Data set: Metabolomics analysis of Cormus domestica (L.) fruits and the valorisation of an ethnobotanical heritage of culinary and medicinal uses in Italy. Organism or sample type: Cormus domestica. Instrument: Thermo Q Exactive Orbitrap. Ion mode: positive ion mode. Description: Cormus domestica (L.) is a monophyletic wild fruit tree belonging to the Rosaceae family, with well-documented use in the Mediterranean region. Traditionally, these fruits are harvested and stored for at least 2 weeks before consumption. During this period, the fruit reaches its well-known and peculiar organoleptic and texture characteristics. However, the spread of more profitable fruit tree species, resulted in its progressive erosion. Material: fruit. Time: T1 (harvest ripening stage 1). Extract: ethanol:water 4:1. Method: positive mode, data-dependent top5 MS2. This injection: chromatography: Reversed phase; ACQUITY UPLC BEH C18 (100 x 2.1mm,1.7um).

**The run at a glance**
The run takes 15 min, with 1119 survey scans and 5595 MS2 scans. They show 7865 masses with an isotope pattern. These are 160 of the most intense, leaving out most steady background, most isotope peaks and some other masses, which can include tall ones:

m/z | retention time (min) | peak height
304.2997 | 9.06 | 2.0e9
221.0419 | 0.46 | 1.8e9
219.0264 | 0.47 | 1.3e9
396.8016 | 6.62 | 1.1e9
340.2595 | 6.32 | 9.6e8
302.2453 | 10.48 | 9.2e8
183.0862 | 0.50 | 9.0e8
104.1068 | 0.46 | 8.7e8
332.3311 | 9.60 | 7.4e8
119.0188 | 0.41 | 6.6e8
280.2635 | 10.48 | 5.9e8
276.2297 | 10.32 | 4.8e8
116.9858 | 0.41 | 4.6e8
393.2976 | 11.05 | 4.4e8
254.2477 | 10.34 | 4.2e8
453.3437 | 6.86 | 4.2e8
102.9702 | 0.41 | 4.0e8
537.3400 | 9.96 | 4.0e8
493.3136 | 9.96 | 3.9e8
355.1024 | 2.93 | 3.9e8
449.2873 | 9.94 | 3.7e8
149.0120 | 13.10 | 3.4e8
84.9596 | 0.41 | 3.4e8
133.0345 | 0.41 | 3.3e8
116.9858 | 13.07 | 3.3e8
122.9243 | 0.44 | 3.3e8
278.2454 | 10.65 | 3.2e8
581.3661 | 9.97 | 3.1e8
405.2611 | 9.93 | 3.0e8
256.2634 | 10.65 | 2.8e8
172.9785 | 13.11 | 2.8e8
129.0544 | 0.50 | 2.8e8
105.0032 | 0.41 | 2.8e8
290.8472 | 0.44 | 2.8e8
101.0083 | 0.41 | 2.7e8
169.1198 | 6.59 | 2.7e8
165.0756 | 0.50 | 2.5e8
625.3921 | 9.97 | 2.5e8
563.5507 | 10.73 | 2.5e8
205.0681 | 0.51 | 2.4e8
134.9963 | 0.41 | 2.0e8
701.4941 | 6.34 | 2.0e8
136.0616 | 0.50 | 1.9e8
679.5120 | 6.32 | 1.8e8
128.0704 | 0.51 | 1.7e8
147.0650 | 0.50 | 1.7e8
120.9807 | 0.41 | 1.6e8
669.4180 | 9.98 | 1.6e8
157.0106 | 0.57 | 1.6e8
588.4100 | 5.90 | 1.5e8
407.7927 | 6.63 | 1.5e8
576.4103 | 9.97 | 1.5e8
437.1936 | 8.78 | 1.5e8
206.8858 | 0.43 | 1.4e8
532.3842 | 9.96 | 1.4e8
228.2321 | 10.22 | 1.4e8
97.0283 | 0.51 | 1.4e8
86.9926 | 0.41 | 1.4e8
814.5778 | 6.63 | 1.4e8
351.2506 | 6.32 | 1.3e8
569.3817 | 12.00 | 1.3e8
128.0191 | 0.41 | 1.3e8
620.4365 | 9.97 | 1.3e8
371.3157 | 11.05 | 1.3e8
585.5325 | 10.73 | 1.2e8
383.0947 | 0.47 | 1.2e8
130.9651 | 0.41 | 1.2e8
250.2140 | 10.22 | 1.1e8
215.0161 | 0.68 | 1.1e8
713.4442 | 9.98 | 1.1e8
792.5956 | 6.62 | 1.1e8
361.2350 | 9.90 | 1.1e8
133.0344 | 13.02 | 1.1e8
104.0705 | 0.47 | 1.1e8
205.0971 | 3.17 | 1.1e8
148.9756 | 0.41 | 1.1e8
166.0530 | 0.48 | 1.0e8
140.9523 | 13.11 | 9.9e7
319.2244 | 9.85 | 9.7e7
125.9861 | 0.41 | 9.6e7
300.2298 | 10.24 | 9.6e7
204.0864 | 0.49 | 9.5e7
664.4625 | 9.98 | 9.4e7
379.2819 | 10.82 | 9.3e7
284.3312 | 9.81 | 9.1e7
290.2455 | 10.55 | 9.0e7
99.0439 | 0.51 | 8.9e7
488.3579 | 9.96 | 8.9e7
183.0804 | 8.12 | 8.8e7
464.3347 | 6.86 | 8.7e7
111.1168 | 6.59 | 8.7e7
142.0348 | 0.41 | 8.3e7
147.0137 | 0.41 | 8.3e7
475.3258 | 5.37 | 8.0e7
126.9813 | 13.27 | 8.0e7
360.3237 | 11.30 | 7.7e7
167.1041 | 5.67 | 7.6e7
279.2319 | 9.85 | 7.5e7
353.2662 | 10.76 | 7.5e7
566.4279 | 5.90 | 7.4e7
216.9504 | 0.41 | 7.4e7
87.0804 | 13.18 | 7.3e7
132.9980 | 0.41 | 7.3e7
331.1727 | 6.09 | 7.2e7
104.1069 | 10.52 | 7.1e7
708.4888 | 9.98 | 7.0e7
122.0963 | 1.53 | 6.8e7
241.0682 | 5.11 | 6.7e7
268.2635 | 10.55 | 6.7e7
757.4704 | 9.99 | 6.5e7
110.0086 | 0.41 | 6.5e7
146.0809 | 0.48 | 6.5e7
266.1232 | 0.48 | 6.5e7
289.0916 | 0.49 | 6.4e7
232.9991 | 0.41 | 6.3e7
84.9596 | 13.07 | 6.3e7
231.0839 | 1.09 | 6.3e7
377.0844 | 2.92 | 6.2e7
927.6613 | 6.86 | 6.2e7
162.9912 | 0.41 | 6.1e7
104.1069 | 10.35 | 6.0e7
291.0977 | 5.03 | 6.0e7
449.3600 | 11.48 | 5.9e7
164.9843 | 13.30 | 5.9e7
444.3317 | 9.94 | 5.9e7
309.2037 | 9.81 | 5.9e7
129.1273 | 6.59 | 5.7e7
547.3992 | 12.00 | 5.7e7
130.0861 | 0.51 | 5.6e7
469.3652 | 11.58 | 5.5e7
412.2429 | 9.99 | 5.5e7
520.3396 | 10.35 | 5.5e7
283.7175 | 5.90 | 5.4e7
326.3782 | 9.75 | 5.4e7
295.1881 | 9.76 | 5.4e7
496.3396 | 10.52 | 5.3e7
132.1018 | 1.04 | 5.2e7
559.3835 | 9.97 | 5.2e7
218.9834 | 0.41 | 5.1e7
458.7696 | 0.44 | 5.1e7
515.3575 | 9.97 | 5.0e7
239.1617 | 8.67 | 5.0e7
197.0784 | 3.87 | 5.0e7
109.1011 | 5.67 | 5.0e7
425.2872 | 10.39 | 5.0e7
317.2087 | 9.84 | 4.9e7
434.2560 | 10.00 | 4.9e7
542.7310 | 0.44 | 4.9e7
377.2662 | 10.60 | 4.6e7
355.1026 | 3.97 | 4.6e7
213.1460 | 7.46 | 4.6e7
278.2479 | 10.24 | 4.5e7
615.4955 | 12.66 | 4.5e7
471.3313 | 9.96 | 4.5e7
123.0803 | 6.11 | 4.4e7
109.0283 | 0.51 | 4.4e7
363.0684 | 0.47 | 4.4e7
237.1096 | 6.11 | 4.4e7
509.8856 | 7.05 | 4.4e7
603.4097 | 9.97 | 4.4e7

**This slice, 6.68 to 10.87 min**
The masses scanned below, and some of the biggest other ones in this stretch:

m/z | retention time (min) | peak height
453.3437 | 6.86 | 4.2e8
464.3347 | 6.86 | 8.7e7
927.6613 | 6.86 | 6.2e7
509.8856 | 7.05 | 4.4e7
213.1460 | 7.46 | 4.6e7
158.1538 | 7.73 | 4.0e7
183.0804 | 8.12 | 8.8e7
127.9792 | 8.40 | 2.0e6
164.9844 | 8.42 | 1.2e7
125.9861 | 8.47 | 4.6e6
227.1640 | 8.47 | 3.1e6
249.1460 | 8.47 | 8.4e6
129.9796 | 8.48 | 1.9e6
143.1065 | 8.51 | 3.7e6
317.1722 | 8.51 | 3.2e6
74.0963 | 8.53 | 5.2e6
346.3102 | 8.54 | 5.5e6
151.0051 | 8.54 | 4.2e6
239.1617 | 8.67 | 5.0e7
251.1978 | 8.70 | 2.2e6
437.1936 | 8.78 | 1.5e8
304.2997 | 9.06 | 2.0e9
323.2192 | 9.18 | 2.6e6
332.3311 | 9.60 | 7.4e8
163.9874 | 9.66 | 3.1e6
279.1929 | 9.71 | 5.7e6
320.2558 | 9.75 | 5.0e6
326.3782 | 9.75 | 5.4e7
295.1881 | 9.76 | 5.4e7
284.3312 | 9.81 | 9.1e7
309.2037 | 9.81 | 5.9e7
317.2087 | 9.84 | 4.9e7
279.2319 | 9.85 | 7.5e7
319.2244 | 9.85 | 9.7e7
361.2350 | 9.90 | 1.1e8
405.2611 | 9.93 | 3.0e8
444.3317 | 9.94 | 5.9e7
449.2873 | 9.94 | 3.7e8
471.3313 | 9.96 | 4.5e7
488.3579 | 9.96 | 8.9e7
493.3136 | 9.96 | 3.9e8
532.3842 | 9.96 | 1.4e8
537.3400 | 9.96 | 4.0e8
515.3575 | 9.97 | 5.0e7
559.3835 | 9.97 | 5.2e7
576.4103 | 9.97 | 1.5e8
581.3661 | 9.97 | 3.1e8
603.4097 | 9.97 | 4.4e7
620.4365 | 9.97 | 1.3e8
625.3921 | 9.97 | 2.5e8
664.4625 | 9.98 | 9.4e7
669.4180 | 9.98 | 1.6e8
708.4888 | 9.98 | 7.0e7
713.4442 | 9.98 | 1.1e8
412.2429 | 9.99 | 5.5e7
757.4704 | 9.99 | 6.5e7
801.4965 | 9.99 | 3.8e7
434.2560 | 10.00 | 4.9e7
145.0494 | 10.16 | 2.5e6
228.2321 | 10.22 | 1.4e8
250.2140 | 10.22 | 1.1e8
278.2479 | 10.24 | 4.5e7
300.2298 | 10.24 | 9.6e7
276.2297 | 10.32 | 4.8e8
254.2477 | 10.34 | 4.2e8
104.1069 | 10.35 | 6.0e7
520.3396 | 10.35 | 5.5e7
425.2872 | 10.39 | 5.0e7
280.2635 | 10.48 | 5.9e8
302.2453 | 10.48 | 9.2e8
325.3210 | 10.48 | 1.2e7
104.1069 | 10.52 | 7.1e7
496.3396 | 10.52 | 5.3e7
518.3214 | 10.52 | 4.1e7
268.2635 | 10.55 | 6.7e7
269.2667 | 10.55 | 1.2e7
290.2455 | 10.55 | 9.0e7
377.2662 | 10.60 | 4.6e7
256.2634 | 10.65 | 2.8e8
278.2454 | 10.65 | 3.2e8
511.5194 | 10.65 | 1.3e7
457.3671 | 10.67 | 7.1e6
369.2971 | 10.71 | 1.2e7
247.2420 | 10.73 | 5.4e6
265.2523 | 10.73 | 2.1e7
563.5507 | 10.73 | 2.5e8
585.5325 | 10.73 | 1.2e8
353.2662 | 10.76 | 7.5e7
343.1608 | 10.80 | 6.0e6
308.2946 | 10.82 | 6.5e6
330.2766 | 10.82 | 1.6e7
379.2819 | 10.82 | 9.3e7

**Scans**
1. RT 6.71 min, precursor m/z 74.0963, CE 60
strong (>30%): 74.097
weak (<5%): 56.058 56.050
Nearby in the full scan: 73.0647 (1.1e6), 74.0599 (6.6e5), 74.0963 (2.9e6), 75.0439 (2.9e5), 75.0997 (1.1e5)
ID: Ion formula C4H12N+; adduct and structure open. A better scan would help confirm this.

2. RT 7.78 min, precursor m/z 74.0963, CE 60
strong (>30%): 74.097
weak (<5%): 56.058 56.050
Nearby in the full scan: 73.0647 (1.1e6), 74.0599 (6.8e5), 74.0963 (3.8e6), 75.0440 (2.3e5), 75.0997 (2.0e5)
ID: Ion formula C4H12N+; adduct and structure open. A better scan would help confirm this.

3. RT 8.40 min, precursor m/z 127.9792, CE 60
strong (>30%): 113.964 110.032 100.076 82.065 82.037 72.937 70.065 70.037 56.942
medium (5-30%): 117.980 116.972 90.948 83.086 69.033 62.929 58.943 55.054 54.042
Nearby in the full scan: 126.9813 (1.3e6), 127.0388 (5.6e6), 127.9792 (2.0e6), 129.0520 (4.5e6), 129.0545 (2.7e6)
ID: No formula scored well. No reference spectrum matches.

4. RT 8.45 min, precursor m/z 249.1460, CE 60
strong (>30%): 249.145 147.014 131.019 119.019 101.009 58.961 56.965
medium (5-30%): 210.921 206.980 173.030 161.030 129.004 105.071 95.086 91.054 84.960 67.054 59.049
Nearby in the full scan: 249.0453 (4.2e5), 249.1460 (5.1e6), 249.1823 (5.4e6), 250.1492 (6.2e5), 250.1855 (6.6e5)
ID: Ion formula C13H22NaO3+; adduct and structure open. This ion alone may not settle the call. The spectrum may be mixed.

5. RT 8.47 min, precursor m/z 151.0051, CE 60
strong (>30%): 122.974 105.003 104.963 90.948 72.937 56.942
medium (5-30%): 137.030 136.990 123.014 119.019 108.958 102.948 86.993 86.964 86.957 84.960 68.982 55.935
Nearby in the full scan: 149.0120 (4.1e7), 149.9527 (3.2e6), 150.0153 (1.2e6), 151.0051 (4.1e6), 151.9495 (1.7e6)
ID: Likely inorganic or metal-containing ion. Confidence 0.80.

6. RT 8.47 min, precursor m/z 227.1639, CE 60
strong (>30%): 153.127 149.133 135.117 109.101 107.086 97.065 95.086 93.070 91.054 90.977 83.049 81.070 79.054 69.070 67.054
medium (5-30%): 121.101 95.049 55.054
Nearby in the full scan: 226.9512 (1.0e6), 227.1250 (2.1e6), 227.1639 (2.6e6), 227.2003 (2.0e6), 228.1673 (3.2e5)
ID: Formula C13H22O3, ion [M+H]+. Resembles Methyl dihydrojasmonate, cis-(+)- (CCCCCC1C(=O)CCC1CC(=O)OC) but not peak for peak; possibly an isomer. Compound class: Lipids and lipid-like molecules > Fatty Acyls.
Annotated peaks: 153.127: C10H17O+ loss of C3H6O2; 149.133: C11H17+ loss of C2H6O3; 135.117: C10H15+ loss of C3H8O3; 107.086: C8H11+; 97.065: C6H9O+; 95.086: C7H11+; 95.049: C6H7O+; 93.070: C7H9+; 91.054: C7H7+; 83.049: C5H7O+; 81.070: C6H9+; 79.054: C6H7+; 69.070: C5H9+; 67.054: C5H7+; 55.054: C4H7+

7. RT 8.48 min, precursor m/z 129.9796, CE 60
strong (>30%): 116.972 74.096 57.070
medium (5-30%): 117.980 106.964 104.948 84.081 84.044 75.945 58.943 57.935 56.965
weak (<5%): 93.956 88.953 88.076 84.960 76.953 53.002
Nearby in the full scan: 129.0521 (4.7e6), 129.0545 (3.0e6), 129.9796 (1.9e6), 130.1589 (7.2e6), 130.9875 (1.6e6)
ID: No formula scored well. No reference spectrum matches. The spectrum may be mixed.

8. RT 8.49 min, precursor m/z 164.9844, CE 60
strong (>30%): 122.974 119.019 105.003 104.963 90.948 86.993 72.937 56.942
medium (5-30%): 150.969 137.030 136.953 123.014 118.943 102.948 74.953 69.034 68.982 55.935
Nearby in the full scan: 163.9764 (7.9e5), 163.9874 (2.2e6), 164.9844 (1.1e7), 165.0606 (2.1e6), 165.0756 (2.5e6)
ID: Likely inorganic or metal-containing ion. Confidence 0.80.

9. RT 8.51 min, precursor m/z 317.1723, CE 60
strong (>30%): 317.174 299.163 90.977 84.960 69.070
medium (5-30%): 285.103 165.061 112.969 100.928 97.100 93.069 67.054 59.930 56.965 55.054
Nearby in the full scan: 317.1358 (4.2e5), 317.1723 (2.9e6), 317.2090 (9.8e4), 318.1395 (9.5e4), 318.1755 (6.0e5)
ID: Losses from the precursor: H2O to 299.163. Small ions: 69.070 C5H9+, 67.054 C5H7+, 55.054 C4H7+. No formula scored well. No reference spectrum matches.

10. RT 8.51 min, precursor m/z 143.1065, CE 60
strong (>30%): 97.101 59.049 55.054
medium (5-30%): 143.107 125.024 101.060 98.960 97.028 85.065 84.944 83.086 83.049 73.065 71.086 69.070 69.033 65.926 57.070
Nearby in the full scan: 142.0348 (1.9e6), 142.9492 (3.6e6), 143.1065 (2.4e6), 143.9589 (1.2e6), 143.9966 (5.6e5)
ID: Ion C8H15O2+, likely [M+H]+ of C8H14O2; structure open. Confidence 0.72. The spectrum may be mixed.
Annotated peaks: 143.107: C8H15O2+ (precursor); 101.060: C5H9O2+ loss of C3H6; 97.101: C7H13+ loss of CH2O2; 85.065: C5H9O+ loss of C3H6O; 83.086: C6H11+ loss of C2H4O2; 83.049: C5H7O+ loss of C3H8O; 73.065: C4H9O+ loss of C4H6O; 71.086: C5H11+ loss of C3H4O2; 69.070: C5H9+ loss of C3H6O2; 69.033: C4H5O+ loss of C4H10O; 59.049: C3H7O+ loss of C5H8O; 57.070: C4H9+ loss of C4H6O2; 55.054: C4H7+ loss of C4H8O2

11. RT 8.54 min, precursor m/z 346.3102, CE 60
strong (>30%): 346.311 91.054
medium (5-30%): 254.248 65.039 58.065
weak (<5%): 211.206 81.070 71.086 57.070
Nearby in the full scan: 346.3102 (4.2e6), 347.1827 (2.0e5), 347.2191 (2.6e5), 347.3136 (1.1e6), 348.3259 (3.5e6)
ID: [M]+ of C23H40NO; a weak lead is CC(=O)CCCCCCCCCCCC[N+](C)(C)Cc1ccccc1 or something close to it. Confidence 0.62. Likely class: Benzene and substituted derivatives.
Annotated peaks: 346.311: C23H40NO+ (precursor); 254.248: C16H32NO+ loss of C7H8; 91.054: C7H7+; 65.039: C5H5+; 58.065: C3H8N+

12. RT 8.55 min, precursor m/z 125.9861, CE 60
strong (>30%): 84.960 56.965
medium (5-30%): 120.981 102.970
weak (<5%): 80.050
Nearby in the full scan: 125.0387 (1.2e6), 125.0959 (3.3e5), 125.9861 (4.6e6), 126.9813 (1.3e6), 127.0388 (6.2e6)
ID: Probably not a sample metabolite as such: calcium adduct ion, CaC3H4NO2+. Confidence 0.65.

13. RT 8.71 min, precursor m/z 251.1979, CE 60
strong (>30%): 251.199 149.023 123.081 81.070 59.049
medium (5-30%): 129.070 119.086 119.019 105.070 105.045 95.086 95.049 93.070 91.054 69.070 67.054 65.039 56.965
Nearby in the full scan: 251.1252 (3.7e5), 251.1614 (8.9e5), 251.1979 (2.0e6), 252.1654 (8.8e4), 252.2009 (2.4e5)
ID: Small ions: 69.070 C5H9+, 59.049 C3H7O+. No formula scored well. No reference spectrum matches.

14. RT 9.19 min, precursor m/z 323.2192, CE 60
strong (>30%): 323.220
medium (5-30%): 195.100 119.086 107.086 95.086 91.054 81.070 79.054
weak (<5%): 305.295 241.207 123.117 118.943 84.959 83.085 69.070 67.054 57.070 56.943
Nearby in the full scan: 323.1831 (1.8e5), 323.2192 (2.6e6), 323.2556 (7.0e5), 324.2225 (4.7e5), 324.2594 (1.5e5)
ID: Ion formula probably C17H32NaO4+. The call may need more than this one scan. Confidence 0.79.
Annotated peaks: 323.220: C17H32NaO4+ (precursor); 195.100: C9H16NaO3+; 123.117: C9H15+; 119.086: C9H11+; 107.086: C8H11+; 95.086: C7H11+; 91.054: C7H7+; 83.085: C6H11+; 81.070: C6H9+; 79.054: C6H7+; 69.070: C5H9+; 67.054: C5H7+; 57.070: C4H9+

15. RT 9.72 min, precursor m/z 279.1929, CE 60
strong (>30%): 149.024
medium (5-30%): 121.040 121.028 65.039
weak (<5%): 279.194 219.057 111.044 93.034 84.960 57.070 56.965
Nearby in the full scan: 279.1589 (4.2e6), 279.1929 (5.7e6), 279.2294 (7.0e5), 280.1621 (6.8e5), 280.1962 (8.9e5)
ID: Small ions: 65.039 C5H5+. Ranked ion formulas (unconfirmed): C15H28NaO3+ 0.24. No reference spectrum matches. The spectrum may be mixed.

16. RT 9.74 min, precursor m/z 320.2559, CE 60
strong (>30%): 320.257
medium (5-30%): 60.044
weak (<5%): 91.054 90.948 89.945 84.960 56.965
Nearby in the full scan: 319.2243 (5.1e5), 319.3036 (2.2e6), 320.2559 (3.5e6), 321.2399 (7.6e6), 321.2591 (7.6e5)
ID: Small ions: 91.054 C7H7+, 60.044 C2H6NO+. No formula scored well. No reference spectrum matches.

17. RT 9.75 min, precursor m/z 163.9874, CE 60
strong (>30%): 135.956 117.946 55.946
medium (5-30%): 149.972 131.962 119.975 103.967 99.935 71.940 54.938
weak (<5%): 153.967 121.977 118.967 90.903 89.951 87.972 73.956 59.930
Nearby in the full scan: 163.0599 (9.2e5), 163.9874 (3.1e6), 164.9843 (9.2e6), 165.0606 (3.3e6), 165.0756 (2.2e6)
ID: Likely inorganic or metal-containing ion. Confidence 0.80.

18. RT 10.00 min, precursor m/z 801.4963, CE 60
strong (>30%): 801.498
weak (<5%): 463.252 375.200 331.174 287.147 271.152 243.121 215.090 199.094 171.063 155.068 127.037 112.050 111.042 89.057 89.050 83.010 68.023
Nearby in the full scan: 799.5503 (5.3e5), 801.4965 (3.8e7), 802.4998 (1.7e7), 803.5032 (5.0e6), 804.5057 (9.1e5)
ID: Ion C40H74NaO14+, likely [M+Na]+ of C40H74O14; structure open. Confidence 0.89.
Annotated peaks: 801.498: C40H74NaO14+ (precursor); 463.252: C20H40NaO10+; 375.200: C16H32NaO8+; 331.174: C14H28NaO7+; 287.147: C12H24NaO6+; 271.152: C12H24NaO5+; 243.121: C10H20NaO5+; 215.090: C8H16NaO5+; 199.094: C8H16NaO4+; 171.063: C6H12NaO4+; 155.068: C6H12NaO3+; 127.037: C4H8NaO3+; 111.042: C4H8NaO2+; 83.010: C2H4NaO2+
Candidates for C40H74O14 [M+Na]+, with the chance of each: Triton X-100.13, CC(C)(C)CC(C)(C)c1ccc(OCCOCCOCCOCCOCCOCCOCCOCCOCCOCCOCCOCCOCCO)cc1 (41%); CCCCCCCCc1ccc(OCCOCCOCCOCCOCCOCCOCCOCCOCCOCCOCCOCCOCCO)cc1 (14%); other (45%)

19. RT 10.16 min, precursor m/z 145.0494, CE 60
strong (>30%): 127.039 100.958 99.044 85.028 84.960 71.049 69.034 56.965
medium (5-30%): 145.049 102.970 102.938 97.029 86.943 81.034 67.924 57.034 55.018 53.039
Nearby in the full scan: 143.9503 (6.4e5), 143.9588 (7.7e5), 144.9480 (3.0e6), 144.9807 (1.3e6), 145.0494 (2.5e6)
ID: Ion formula C6H9O4+; adduct and structure open. Confidence 1.00. The spectrum may be mixed.
Annotated peaks: 145.049: C6H9O4+ (precursor); 127.039: C6H7O3+ loss of H2O; 99.044: C5H7O2+ loss of CH2O2; 97.029: C5H5O2+ loss of CH4O2; 85.028: C4H5O2+ loss of C2H4O2; 81.034: C5H5O+ loss of CH2O2 + H2O; 71.049: C4H7O+ loss of C2H2O3; 69.034: C4H5O+ loss of C2H4O3; 57.034: C3H5O+ loss of C3H4O3; 55.018: C3H3O+ loss of C3H6O3; 53.039: C4H5+ loss of C2H4O4

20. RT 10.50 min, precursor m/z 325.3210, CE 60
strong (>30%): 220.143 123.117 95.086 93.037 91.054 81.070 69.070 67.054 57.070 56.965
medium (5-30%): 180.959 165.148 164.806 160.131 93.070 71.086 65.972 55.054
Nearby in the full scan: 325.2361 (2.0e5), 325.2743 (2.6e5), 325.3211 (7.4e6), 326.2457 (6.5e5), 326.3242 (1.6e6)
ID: Small ions: 123.117 C9H15+, 95.086 C7H11+, 93.070 C7H9+, 91.054 C7H7+, 81.070 C6H9+, 71.086 C5H11+, 69.070 C5H9+, 67.054 C5H7+, 57.070 C4H9+, 55.054 C4H7+. No formula scored well. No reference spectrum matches.

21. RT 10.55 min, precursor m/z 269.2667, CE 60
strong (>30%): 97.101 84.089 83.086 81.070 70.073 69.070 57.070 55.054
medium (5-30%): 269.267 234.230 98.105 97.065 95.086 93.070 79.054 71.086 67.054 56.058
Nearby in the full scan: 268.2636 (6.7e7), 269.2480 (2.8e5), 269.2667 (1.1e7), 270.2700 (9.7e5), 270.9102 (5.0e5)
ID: Ion formula C17H34NO+; adduct and structure open. The selected precursor is its M+1 isotope peak. Confidence 0.98.

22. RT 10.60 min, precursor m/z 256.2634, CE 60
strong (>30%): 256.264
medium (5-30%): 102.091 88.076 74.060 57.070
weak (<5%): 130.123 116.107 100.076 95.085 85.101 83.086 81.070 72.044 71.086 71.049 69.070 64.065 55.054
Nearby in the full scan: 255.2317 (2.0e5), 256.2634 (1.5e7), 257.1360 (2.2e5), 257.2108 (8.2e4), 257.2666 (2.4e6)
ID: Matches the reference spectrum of Palmitamide. Formula C16H33NO, ion [M+H]+, structure CCCCCCCCCCCCCCCC(N)=O. Branching and double-bond position are not determined by this spectrum. Belongs to Fatty Acyls.
Annotated peaks: 256.264: C16H34NO+ (precursor); 130.123: C7H16NO+; 116.107: C6H14NO+; 102.091: C5H12NO+; 100.076: C5H10NO+; 95.085: C7H11+; 88.076: C4H10NO+; 85.101: C6H13+; 83.086: C6H11+; 81.070: C6H9+; 74.060: C3H8NO+; 71.086: C5H11+; 71.049: C4H7O+; 69.070: C5H9+; 57.070: C4H9+; 55.054: C4H7+

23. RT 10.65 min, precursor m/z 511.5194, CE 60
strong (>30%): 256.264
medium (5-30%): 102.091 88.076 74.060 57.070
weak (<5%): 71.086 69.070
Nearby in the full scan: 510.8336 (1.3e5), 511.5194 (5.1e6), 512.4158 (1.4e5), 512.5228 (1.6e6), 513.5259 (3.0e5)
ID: Appears at about the same time as scan 22, and together they fit one molecule, C16H33NO, as [M+H]+ there and [2M+H]+ here. That would make the ion C32H67N2O2+.
Annotated peaks: 256.264: C16H34NO+; 102.091: C5H12NO+; 88.076: C4H10NO+; 74.060: C3H8NO+; 57.070: C4H9+

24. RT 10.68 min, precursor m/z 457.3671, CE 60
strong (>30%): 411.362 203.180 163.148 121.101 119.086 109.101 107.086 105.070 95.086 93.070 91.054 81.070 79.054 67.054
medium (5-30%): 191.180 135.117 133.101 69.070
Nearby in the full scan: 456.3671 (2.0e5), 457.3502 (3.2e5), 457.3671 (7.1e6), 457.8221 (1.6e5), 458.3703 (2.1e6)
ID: Ion C30H49O3+, likely [M+H]+ of C30H48O3; structure open. Confidence 0.92. Likely class: Prenol lipids.
Annotated peaks: 411.362: C29H47O+ loss of CH2O2; 203.180: C15H23+; 191.180: C14H23+; 163.148: C12H19+; 135.117: C10H15+; 133.101: C10H13+; 121.101: C9H13+; 119.086: C9H11+; 109.101: C8H13+; 107.086: C8H11+; 105.070: C8H9+; 95.086: C7H11+; 93.070: C7H9+; 91.054: C7H7+; 81.070: C6H9+; 79.054: C6H7+; 69.070: C5H9+; 67.054: C5H7+

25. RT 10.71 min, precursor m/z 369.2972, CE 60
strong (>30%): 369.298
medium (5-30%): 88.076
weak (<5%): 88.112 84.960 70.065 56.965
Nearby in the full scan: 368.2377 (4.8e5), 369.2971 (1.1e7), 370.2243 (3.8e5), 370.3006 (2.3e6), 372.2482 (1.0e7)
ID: Small ions: 88.112 C5H14N+, 88.076 C4H10NO+, 70.065 C4H8N+. No formula scored well. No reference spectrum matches.

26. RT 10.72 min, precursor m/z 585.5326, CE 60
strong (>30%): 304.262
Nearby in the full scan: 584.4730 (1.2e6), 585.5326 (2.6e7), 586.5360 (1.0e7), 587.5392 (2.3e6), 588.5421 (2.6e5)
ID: Ion formula C36H70N2NaO2+; adduct and structure open. This ion alone may not settle the call. Confidence 0.98.
Annotated peaks: 304.262: C18H35NNaO+

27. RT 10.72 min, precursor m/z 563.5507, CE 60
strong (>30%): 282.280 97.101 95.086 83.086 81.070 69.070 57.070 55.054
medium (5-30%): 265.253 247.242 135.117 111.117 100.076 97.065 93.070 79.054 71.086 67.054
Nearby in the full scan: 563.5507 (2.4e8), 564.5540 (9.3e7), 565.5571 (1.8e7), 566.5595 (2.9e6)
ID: Ion formula C36H71N2O2+; adduct and structure open. Confidence 1.00. Likely class: Fatty Acyls.
Annotated peaks: 282.280: C18H36NO+; 265.253: C18H33O+; 247.242: C18H31+; 135.117: C10H15+; 111.117: C8H15+; 100.076: C5H10NO+; 97.101: C7H13+; 97.065: C6H9O+; 95.086: C7H11+; 93.070: C7H9+; 83.086: C6H11+; 81.070: C6H9+; 79.054: C6H7+; 71.086: C5H11+; 69.070: C5H9+; 67.054: C5H7+; 57.070: C4H9+; 55.054: C4H7+

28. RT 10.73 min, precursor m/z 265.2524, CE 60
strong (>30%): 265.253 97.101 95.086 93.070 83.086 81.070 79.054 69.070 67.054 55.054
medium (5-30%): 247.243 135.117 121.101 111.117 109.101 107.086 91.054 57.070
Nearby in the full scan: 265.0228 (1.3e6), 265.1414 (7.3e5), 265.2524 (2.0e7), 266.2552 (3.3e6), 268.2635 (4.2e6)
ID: Comes out with scan 27, which has this ion among its fragments, so it may be a piece broken off in the ion source. Without that clue: Ion formula C18H33O+; adduct and structure open. Confidence 1.00. Likely class: Fatty Acyls.
Annotated peaks: 265.253: C18H33O+ (precursor); 247.243: C18H31+ loss of H2O; 135.117: C10H15+; 121.101: C9H13+; 111.117: C8H15+; 109.101: C8H13+; 107.086: C8H11+; 97.101: C7H13+; 95.086: C7H11+; 93.070: C7H9+; 91.054: C7H7+; 83.086: C6H11+; 81.070: C6H9+; 79.054: C6H7+; 69.070: C5H9+; 67.054: C5H7+; 57.070: C4H9+; 55.054: C4H7+

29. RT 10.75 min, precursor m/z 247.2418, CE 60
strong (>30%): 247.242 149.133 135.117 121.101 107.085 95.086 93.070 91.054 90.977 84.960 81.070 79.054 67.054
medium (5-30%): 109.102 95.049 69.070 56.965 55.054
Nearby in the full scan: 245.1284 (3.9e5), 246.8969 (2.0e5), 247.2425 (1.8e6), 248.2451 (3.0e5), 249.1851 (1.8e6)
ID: Appears at about the same time as scan 27, which has this ion among its fragments, so it may be a piece broken off in the ion source. Without that clue: Ion formula C18H31+; adduct and structure open. Confidence 0.99.
Annotated peaks: 247.242: C18H31+ (precursor); 149.133: C11H17+ loss of C7H14; 135.117: C10H15+; 121.101: C9H13+; 109.102: C8H13+; 107.085: C8H11+; 95.086: C7H11+; 93.070: C7H9+; 91.054: C7H7+; 81.070: C6H9+; 79.054: C6H7+; 69.070: C5H9+; 67.054: C5H7+; 55.054: C4H7+

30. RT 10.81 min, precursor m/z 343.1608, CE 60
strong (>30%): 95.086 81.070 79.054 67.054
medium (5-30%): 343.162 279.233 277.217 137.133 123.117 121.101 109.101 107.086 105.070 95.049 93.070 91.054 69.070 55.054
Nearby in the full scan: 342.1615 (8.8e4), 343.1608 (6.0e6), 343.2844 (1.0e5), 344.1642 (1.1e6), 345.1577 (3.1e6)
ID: Ion C14H23N4O6+; neutral C14H22N4O6, RDBE 6; structure open.
Annotated peaks: 343.162: C14H23N4O6+ (precursor); 137.133: C10H17+; 123.117: C9H15+; 121.101: C9H13+; 109.101: C8H13+; 107.086: C8H11+; 105.070: C8H9+; 95.086: C7H11+; 95.049: C6H7O+; 93.070: C7H9+; 91.054: C7H7+; 81.070: C6H9+; 79.054: C6H7+; 69.070: C5H9+; 67.054: C5H7+; 55.054: C4H7+

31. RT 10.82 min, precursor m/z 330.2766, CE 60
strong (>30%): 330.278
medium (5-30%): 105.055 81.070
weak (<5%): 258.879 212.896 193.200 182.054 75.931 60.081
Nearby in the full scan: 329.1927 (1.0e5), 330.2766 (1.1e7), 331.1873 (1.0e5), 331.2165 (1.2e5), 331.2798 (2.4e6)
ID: Tentatively the lipid FA 20:2 amide (C20H37NO, [M+Na]+). This ion alone may not settle the call. Confidence 0.55.
Annotated peaks: 330.278: C20H37NNaO+ (precursor); 81.070: C6H9+; 60.081: C3H10N+

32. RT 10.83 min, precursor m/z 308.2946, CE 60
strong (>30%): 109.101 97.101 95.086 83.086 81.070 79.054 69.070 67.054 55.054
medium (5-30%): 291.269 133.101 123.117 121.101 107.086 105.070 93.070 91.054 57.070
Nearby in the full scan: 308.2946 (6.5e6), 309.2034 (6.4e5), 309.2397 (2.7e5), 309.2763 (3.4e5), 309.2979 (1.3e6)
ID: Appears at about the same time as scan 31, and together they fit one molecule, C20H37NO, as [M+Na]+ there and [M+H]+ here. The ion is then C20H38NO+.
Annotated peaks: 291.269: C20H35O+ loss of NH3; 133.101: C10H13+; 123.117: C9H15+; 121.101: C9H13+; 109.101: C8H13+; 107.086: C8H11+; 105.070: C8H9+; 97.101: C7H13+; 95.086: C7H11+; 93.070: C7H9+; 91.054: C7H7+; 83.086: C6H11+; 81.070: C6H9+; 79.054: C6H7+; 69.070: C5H9+; 67.054: C5H7+; 57.070: C4H9+; 55.054: C4H7+

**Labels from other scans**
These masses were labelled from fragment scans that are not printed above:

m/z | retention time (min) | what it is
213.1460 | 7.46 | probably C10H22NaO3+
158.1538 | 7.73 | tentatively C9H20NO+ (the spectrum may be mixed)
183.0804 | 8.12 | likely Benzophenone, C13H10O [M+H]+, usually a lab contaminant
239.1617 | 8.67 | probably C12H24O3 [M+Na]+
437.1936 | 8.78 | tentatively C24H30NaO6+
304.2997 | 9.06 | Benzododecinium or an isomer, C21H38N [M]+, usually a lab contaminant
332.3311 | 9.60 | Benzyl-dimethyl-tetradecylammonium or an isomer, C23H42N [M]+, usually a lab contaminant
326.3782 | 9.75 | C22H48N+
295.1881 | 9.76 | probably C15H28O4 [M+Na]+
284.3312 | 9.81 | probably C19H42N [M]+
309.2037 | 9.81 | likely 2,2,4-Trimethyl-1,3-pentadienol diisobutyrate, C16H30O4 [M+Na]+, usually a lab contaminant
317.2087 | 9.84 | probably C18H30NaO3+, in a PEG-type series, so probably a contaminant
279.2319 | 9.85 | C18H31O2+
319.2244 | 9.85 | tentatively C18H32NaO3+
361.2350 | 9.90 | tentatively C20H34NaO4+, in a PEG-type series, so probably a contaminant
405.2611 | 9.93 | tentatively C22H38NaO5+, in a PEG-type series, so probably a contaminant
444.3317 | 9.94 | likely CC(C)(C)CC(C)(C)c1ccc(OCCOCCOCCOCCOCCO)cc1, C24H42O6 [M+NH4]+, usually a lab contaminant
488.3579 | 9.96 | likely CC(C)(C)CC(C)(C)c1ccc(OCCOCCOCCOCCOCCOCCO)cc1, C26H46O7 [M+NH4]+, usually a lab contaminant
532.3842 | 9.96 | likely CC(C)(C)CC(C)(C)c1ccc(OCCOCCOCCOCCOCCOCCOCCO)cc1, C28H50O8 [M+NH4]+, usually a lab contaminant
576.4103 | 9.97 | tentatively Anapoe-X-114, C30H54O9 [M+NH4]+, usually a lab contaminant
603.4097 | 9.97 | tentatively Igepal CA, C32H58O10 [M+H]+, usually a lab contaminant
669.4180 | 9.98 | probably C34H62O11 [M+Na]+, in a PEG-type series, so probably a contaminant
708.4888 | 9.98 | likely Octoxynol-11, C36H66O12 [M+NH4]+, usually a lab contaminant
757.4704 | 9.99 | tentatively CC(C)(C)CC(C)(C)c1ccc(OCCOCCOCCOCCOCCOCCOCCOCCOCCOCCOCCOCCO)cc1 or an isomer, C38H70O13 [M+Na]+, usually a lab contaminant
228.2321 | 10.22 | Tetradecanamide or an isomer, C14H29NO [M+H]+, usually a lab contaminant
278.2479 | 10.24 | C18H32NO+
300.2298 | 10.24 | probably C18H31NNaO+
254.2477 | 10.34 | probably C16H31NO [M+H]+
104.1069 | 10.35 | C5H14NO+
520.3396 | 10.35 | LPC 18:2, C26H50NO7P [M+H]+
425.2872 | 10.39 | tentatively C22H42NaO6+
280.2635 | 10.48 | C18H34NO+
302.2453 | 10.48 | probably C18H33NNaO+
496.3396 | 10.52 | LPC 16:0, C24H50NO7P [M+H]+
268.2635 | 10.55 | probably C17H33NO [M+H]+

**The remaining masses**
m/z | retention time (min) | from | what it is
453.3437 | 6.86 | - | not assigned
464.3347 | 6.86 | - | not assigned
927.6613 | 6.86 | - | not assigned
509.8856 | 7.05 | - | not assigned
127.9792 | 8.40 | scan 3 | not assigned
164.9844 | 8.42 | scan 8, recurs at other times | probably an inorganic or metal-containing ion (perhaps background, or a peak's tail)
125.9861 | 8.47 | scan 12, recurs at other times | probably a calcium adduct ion (perhaps background, or a peak's tail)
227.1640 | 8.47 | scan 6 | tentatively Methyl dihydrojasmonate, cis-(+)- or an isomer, C13H22O3 [M+H]+
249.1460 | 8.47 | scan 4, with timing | probably [M+Na]+ of the molecule that gives 227.1640 (tentatively Methyl dihydrojasmonate, cis-(+)- or an isomer)
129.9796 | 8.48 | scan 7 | not assigned
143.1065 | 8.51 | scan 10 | probably C8H14O2 [M+H]+ (the spectrum may be mixed)
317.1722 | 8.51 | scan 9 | not assigned
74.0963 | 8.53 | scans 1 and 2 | probably C4H12N+
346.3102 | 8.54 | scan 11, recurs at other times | tentatively CC(=O)CCCCCCCCCCCC[N+](C)(C)Cc1ccccc1 or an isomer, C23H40NO [M]+, usually a lab contaminant (perhaps background, or a peak's tail)
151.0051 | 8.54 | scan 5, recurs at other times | probably an inorganic or metal-containing ion (perhaps background, or a peak's tail)
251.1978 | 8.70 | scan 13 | not assigned
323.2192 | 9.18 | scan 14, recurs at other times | tentatively C17H32NaO4+ (perhaps background, or a peak's tail)
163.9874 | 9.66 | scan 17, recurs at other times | probably an inorganic or metal-containing ion (perhaps background, or a peak's tail)
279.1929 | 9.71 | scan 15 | not assigned
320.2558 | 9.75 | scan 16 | not assigned
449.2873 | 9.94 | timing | probably [M+Na]+ of the molecule that gives 444.3317 (likely CC(C)(C)CC(C)(C)c1ccc(OCCOCCOCCOCCOCCO)cc1), usually a lab contaminant
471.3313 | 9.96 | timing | probably [M+H]+ of the molecule that gives 488.3579 (C26H46O7), usually a lab contaminant
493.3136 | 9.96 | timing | probably [M+Na]+ of the molecule that gives 488.3579 (C26H46O7), usually a lab contaminant
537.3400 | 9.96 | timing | probably [M+Na]+ of the molecule that gives 532.3842 (C28H50O8), usually a lab contaminant
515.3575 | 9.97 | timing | probably [M+H]+ of the molecule that gives 532.3842 (C28H50O8), usually a lab contaminant
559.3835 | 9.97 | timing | probably [M+H]+ of the molecule that gives 576.4103 (tentatively Anapoe-X-114), usually a lab contaminant
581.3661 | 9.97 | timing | probably [M+Na]+ of the molecule that gives 576.4103 (tentatively Anapoe-X-114), usually a lab contaminant
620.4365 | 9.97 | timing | probably [M+NH4]+ of the molecule that gives 603.4097 (tentatively Igepal CA), usually a lab contaminant
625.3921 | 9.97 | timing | probably [M+Na]+ of the molecule that gives 603.4097 (tentatively Igepal CA), usually a lab contaminant
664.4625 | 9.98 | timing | probably [M+NH4]+ of the molecule that gives 669.4180 (C34H62O11), in a PEG-type series, so probably a contaminant
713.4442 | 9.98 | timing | probably [M+Na]+ of the molecule that gives 708.4888 (likely Octoxynol-11), usually a lab contaminant
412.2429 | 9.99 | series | probably an ethoxylated polymer, in a series 44.026 Da apart in neutral mass
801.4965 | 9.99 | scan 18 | probably C40H74O14 [M+Na]+, in a PEG-type series, so probably a contaminant
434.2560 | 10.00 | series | probably an ethoxylated polymer, in a series 44.026 Da apart in neutral mass
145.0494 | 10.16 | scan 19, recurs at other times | C6H9O4+ (the spectrum may be mixed) (perhaps background, or a peak's tail)
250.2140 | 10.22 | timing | probably [M+Na]+ of the molecule that gives 228.2321 (Tetradecanamide or an isomer), usually a lab contaminant
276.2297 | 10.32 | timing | probably [M+Na]+ of the molecule that gives 254.2477 (C16H31NO)
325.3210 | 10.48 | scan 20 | not assigned
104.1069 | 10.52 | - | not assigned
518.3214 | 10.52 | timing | probably [M+Na]+ of the molecule that gives 496.3396 (LPC 16:0)
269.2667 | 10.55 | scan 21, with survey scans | probably an isotope peak of 268.2635
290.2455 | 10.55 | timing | probably [M+Na]+ of the molecule that gives 268.2635 (C17H33NO)
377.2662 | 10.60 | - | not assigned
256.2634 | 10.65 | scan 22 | putatively Palmitamide or an isomer, C16H33NO [M+H]+, usually a lab contaminant
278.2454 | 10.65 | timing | probably [M+Na]+ of the molecule that gives 256.2634 (putatively Palmitamide or an isomer), usually a lab contaminant
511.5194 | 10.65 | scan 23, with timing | probably [2M+H]+ of the molecule that gives 256.2634 (putatively Palmitamide or an isomer), usually a lab contaminant
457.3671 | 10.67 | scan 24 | probably C30H48O3 [M+H]+
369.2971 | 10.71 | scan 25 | not assigned
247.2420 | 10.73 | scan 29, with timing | C18H31+, probably an in-source fragment of the molecule that gives 563.5507 (C36H71N2O2+)
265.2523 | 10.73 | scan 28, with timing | C18H33O+, probably an in-source fragment of the molecule that gives 563.5507 (C36H71N2O2+)
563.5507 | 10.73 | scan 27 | C36H71N2O2+
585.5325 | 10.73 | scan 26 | probably C36H70N2NaO2+
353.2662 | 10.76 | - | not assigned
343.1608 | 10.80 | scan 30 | C14H23N4O6+
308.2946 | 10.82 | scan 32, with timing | probably [M+H]+ of the molecule that gives 330.2766 (tentatively FA 20:2 amide)
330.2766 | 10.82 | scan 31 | tentatively FA 20:2 amide, C20H37NO [M+Na]+
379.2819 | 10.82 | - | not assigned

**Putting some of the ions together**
- At 8.47 min, 2 masses probably come from one molecule, tentatively Methyl dihydrojasmonate, cis-(+)- or an isomer (C13H22O3): 227.1640 [M+H]+ and 249.1460 [M+Na]+.
- At 9.94 min, 2 masses probably come from one molecule, likely CC(C)(C)CC(C)(C)c1ccc(OCCOCCOCCOCCOCCO)cc1 (C24H42O6), usually a lab contaminant: 444.3317 [M+NH4]+ and 449.2873 [M+Na]+.
- At 9.96 min, 3 masses probably come from one molecule, likely CC(C)(C)CC(C)(C)c1ccc(OCCOCCOCCOCCOCCOCCOCCO)cc1 (C28H50O8), usually a lab contaminant: 532.3842 [M+NH4]+, 515.3575 [M+H]+ and 537.3400 [M+Na]+.
- At 9.96 min, 3 masses probably come from one molecule, likely CC(C)(C)CC(C)(C)c1ccc(OCCOCCOCCOCCOCCOCCO)cc1 (C26H46O7), usually a lab contaminant: 488.3579 [M+NH4]+, 471.3313 [M+H]+ and 493.3136 [M+Na]+.
- At 9.97 min, 3 masses probably come from one molecule, tentatively Anapoe-X-114 (C30H54O9), usually a lab contaminant: 576.4103 [M+NH4]+, 559.3835 [M+H]+ and 581.3661 [M+Na]+.
- At 9.97 min, 3 masses probably come from one molecule, tentatively Igepal CA (C32H58O10), usually a lab contaminant: 603.4097 [M+H]+, 625.3921 [M+Na]+ and 620.4365 [M+NH4]+.
- At 9.98 min, 2 masses probably come from one molecule, likely Octoxynol-11 (C36H66O12), usually a lab contaminant: 708.4888 [M+NH4]+ and 713.4442 [M+Na]+.
- At 9.98 min, 2 masses probably come from one molecule, C34H62O11, in a PEG-type series, so probably a contaminant: 669.4180 [M+Na]+ and 664.4625 [M+NH4]+.
- At 10.22 min, 2 masses probably come from one molecule, Tetradecanamide or an isomer (C14H29NO), usually a lab contaminant: 228.2321 [M+H]+ and 250.2140 [M+Na]+.
- At 10.34 min, 2 masses probably come from one molecule, C16H31NO: 254.2477 [M+H]+ and 276.2297 [M+Na]+.
- At 10.52 min, 2 masses probably come from one molecule, LPC 16:0 (C24H50NO7P): 496.3396 [M+H]+ and 518.3214 [M+Na]+.
- At 10.55 min, 2 masses probably come from one molecule, C17H33NO: 268.2635 [M+H]+ and 290.2455 [M+Na]+.
- At 10.65 min, 3 masses probably come from one molecule, putatively Palmitamide or an isomer (C16H33NO), usually a lab contaminant: 256.2634 [M+H]+, 278.2454 [M+Na]+ and 511.5194 [2M+H]+.
- At 10.82 min, 2 masses probably come from one molecule, tentatively FA 20:2 amide (C20H37NO): 330.2766 [M+Na]+ and 308.2946 [M+H]+.